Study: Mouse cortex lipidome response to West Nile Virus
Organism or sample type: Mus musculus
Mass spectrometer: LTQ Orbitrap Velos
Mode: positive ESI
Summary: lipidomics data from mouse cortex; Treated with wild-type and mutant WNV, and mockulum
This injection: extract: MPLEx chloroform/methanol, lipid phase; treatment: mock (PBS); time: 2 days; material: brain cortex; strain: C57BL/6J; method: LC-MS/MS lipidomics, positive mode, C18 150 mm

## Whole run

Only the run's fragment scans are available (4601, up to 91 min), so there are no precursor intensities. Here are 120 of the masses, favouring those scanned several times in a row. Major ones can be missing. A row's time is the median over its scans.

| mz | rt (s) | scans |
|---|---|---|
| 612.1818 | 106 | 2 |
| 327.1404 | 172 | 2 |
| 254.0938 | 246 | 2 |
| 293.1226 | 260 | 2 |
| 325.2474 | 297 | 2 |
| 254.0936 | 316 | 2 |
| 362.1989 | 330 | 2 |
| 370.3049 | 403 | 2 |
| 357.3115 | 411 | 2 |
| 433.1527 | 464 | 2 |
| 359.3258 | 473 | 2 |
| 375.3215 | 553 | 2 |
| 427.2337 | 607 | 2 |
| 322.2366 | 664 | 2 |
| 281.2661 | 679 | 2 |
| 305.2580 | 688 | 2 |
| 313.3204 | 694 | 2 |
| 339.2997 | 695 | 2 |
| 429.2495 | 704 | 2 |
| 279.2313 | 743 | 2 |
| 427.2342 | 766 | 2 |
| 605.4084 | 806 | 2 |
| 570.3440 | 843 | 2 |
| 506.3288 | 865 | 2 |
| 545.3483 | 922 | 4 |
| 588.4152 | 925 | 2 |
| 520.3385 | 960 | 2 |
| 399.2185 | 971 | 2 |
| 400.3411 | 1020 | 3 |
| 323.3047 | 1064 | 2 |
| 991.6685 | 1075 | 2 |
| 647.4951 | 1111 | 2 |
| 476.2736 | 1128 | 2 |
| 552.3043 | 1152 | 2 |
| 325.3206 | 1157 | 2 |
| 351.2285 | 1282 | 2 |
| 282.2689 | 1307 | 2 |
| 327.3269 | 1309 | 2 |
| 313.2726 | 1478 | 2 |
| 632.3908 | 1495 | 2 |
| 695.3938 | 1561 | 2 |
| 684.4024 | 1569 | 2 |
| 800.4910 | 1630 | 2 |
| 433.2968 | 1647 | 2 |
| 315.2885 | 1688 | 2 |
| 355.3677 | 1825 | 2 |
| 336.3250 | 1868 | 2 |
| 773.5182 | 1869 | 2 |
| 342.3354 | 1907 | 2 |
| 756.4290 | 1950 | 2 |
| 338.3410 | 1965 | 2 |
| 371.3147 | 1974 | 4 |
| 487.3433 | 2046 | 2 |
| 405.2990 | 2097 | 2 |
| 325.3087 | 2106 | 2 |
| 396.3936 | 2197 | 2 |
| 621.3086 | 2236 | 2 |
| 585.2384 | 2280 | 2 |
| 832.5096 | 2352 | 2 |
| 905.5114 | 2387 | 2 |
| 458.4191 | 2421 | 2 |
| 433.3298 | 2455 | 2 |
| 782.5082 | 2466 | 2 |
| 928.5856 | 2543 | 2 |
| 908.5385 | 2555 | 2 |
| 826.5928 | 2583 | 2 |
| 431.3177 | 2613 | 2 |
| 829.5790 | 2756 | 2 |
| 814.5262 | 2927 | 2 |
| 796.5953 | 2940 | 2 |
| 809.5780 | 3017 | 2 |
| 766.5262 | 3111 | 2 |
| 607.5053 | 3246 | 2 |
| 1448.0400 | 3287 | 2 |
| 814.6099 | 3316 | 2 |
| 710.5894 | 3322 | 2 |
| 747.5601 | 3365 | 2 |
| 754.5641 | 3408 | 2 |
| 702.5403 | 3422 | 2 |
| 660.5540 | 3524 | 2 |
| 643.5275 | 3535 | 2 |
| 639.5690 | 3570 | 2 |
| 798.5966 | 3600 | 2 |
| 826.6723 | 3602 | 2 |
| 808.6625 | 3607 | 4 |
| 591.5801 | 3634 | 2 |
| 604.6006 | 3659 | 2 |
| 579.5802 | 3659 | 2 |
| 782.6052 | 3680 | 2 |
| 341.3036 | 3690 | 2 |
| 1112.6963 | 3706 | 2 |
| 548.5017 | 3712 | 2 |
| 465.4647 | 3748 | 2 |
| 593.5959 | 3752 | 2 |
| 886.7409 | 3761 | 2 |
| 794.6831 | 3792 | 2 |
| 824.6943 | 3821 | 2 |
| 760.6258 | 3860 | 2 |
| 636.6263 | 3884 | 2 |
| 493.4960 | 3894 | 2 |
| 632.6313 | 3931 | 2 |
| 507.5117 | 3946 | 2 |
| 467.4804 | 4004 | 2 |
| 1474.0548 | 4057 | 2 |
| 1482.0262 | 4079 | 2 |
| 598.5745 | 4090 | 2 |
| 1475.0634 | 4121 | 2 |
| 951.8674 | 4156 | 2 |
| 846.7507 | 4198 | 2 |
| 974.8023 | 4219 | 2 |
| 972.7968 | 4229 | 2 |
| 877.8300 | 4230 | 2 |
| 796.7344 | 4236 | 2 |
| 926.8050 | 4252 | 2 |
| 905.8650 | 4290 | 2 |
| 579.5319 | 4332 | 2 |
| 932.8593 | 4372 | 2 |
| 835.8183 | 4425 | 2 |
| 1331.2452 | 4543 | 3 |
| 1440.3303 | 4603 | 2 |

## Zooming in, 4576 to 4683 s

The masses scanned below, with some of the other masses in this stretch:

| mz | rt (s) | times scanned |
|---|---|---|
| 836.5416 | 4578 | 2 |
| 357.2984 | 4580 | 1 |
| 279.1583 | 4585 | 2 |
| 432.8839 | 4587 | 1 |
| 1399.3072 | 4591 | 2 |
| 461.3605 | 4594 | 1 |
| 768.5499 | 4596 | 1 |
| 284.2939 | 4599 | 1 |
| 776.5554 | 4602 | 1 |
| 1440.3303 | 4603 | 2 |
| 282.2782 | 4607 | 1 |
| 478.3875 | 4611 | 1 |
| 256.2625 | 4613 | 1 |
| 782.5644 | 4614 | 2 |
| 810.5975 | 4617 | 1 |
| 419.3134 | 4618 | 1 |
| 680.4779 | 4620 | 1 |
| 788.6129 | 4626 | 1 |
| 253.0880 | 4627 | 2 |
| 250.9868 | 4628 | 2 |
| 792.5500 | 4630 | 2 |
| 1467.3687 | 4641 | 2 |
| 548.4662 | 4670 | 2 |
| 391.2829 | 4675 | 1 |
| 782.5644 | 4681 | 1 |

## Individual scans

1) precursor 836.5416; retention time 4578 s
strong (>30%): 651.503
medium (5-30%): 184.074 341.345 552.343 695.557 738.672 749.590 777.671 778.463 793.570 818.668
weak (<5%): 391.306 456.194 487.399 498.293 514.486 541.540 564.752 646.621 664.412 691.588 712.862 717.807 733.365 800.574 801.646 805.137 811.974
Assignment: Best ion formula, uncertain: C46H79NO10P+.

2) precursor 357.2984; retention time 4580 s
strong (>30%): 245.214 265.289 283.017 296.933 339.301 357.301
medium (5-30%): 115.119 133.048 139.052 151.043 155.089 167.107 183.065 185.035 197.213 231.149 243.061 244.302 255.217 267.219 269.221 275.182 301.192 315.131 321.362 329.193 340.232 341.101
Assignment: Best ion formula, uncertain: C21H41O4+. Much of the strong signal is not assigned to this ion.

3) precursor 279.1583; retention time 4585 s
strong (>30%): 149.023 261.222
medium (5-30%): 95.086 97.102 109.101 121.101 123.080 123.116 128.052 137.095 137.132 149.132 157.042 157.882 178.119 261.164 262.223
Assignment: C16H23O4+; most likely C16H22O4 as [M+H]+. No structure assigned.
Possible structures for C16H22O4 [M+H]+ (probability):
- Dibutyl phthalate, CCCCOC(=O)c1ccccc1C(=O)OCCCC (0.09)
- Diisobutyl phthalate, CC(C)COC(=O)c1ccccc1C(=O)OCC(C)C (0.03)
- something else (0.88)
Peaks:
- 95.086 = C7H11+
- 97.102 = C7H13+
- 109.101 = C8H13+
- 121.101 = C9H13+
- 123.080 = C8H11O+
- 123.116 = C9H15+
- 137.095 = C9H13O+
- 137.132 = C10H17+
- 149.023 = C8H5O3+
- 149.132 = C11H17+

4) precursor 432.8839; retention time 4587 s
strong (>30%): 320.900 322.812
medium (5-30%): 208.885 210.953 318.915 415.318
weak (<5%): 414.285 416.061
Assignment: Likely inorganic or metal-containing ion. A better scan would help confirm this.

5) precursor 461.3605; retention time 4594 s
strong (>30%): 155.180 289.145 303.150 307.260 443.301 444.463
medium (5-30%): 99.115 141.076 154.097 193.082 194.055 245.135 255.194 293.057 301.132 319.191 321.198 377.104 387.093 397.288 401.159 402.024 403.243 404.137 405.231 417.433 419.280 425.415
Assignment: The ion is C29H49O4+. A better scan would help confirm this. Much of the strong signal is not assigned to this ion.

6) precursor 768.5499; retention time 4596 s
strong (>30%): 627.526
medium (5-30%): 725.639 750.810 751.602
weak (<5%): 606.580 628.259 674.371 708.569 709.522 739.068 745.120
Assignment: The ion is C43H79NO8P+.

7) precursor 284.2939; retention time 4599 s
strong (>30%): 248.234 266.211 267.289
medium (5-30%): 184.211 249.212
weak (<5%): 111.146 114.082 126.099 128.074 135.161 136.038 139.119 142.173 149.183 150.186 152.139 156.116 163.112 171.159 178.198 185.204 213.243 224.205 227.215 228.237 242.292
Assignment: Best ion formula, uncertain: C18H38NO+. Much of the strong signal is not assigned to this ion.

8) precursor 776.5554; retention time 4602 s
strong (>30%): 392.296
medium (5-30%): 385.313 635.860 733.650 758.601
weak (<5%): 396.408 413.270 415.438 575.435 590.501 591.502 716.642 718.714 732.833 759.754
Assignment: C45H79NO7P+; most likely C45H78NO7P as [M+H]+. No structure assigned.
Peaks:
- 392.296 = C27H38NO+

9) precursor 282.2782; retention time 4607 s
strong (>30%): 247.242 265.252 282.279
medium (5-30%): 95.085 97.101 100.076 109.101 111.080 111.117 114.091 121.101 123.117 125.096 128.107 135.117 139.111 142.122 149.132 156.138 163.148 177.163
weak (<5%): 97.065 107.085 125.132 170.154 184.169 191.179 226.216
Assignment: Tentatively the lipid FA 18:1 amide (C18H35NO, [M+H]+).
Peaks:
- 95.085 = C7H11+
- 97.065 = C6H9O+
- 97.101 = C7H13+
- 100.076 = C5H10NO+
- 107.085 = C8H11+
- 109.101 = C8H13+
- 111.080 = C7H11O+
- 111.117 = C8H15+
- 114.091 = C6H12NO+
- 121.101 = C9H13+
- 123.117 = C9H15+
- 125.096 = C8H13O+
- 125.132 = C9H17+
- 128.107 = C7H14NO+
- 135.117 = C10H15+
- 139.111 = C9H15O+
- 142.122 = C8H16NO+
- 149.132 = C11H17+
- 156.138 = C9H18NO+
- 170.154 = C10H20NO+
- 184.169 = C11H22NO+ loss of C7H14
- 226.216 = C14H28NO+ loss of C4H8
- 247.242 = C18H31+ loss of H2O + NH3
- 265.252 = C18H33O+ loss of NH3
- 282.279 = C18H36NO+ (precursor)

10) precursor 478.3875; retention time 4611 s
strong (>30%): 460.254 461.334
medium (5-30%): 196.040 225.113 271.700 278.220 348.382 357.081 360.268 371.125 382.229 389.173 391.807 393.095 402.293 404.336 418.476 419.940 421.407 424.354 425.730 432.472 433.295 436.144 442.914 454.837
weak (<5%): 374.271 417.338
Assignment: Best ion formula, uncertain: C29H52NO4+. A better scan would help confirm this.

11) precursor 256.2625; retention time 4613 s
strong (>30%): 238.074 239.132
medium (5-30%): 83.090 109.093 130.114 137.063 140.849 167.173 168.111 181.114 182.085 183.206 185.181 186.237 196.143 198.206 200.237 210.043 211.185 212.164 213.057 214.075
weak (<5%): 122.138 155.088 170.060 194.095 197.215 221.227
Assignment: Best ion formula, uncertain: C16H34NO+. Much of the strong signal is not assigned to this ion.

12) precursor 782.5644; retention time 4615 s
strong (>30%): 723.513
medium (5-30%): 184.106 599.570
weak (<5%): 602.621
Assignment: Best ion formula, uncertain: C42H82NNaO8P+. A better scan would help confirm this.

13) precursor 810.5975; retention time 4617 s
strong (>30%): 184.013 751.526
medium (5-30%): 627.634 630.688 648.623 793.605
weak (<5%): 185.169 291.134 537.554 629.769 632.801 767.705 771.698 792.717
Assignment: Tentatively the lipid PC 38:4 (C46H85NO8P, [M]+).
Peaks:
- 751.526 = C43H76O8P+ loss of C3H9N

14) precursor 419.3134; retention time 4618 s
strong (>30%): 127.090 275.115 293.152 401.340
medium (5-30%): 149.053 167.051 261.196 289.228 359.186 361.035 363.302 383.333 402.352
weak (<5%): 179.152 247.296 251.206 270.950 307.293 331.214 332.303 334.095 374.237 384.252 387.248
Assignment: Best ion formula, uncertain: C26H43O4+. A better scan would help confirm this. Much of the strong signal is not assigned to this ion.

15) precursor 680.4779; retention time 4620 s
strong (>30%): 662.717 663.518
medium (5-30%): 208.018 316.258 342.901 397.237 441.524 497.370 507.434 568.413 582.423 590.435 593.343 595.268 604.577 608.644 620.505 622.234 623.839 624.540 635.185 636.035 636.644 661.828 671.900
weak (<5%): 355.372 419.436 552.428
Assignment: Best ion formula, uncertain: C42H67NO4P+. Another ion of the same compound would help confirm this. Much of the strong signal is not assigned to this ion.

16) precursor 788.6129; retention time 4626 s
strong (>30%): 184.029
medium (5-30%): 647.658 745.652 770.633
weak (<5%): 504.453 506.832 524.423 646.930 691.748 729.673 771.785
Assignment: Best ion formula, uncertain: C44H87NO8P+.

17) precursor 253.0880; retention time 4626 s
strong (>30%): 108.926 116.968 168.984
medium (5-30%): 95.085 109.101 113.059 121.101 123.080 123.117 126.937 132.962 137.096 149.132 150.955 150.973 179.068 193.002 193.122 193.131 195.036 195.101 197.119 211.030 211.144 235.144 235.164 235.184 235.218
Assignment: Fragments with one fitting formula: 149.132 C11H17+, 137.096 C9H13O+, 123.117 C9H15+, 123.080 C8H11O+, 121.101 C9H13+, 113.059 C6H9O2+, 109.101 C8H13+, 95.085 C7H11+.

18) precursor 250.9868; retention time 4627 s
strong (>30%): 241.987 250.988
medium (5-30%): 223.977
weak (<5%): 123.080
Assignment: Likely inorganic or metal-containing ion.

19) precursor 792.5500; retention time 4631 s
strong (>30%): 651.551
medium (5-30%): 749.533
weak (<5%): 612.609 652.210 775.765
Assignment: Best ion formula, uncertain: C45H79NO8P+.

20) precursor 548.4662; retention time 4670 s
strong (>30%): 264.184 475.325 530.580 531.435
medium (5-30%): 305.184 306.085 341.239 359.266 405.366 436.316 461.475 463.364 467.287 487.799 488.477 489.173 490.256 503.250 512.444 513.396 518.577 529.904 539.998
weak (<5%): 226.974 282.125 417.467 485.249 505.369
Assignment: Best ion formula, uncertain: C34H62NO4+. Much of the strong signal is not assigned to this ion.

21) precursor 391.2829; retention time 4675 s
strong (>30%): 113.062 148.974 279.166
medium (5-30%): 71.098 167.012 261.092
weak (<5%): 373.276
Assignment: Best ion formula, uncertain: C24H39O4+. Much of the strong signal is not assigned to this ion.

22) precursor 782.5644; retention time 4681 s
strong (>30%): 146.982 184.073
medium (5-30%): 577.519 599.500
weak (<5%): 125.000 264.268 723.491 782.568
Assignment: The ion is C42H82NNaO8P+.
Peaks:
- 146.982 = C2H5NaO4P+
- 577.519 = C37H69O4+
- 723.491 = C39H73NaO8P+ loss of C3H9N
- 782.568 = C42H82NNaO8P+ (precursor)

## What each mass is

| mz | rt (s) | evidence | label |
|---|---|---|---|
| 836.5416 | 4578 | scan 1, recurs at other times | tentatively C46H79NO10P+ (perhaps background, or a peak's tail) |
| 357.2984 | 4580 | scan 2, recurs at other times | tentatively C21H41O4+ (the spectrum may be mixed) (perhaps background, or a peak's tail) |
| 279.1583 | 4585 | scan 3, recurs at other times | probably C16H22O4 [M+H]+ (perhaps background, or a peak's tail) |
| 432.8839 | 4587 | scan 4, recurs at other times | probably an inorganic or metal-containing ion (perhaps background, or a peak's tail) |
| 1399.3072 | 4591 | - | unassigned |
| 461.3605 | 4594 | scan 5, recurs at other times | probably C29H49O4+ (the spectrum may be mixed) (perhaps background, or a peak's tail) |
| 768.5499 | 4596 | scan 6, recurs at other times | C43H79NO8P+ (perhaps background, or a peak's tail) |
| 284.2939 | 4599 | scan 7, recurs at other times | tentatively C18H38NO+ (the spectrum may be mixed) (perhaps background, or a peak's tail) |
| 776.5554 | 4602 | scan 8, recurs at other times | probably C45H78NO7P [M+H]+ (perhaps background, or a peak's tail) |
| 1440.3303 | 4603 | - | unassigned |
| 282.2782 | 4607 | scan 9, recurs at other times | tentatively FA 18:1 amide, C18H35NO [M+H]+, usually a lab contaminant (perhaps background, or a peak's tail) |
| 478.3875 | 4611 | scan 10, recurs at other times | tentatively C29H52NO4+ (perhaps background, or a peak's tail) |
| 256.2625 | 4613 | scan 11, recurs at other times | tentatively C16H34NO+ (the spectrum may be mixed) (perhaps background, or a peak's tail) |
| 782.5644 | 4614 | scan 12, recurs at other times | tentatively C42H82NNaO8P+ (perhaps background, or a peak's tail) |
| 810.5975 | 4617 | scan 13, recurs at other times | tentatively PC 38:4, C46H85NO8P [M]+ (perhaps background, or a peak's tail) |
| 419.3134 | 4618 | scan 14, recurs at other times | tentatively C26H43O4+ (the spectrum may be mixed) (perhaps background, or a peak's tail) |
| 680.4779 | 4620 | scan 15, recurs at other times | tentatively C42H67NO4P+ (the spectrum may be mixed) (perhaps background, or a peak's tail) |
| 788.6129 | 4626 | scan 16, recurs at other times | tentatively C44H87NO8P+ (perhaps background, or a peak's tail) |
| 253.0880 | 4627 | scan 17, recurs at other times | unassigned (perhaps background, or a peak's tail) |
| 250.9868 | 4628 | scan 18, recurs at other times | probably an inorganic or metal-containing ion (perhaps background, or a peak's tail) |
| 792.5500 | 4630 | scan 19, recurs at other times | tentatively C45H79NO8P+ (perhaps background, or a peak's tail) |
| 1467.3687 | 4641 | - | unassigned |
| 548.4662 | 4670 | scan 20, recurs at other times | tentatively C34H62NO4+ (the spectrum may be mixed) (perhaps background, or a peak's tail) |
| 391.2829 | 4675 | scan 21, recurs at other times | tentatively C24H39O4+ (the spectrum may be mixed) (perhaps background, or a peak's tail) |
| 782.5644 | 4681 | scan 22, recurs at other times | C42H82NNaO8P+ (perhaps background, or a peak's tail) |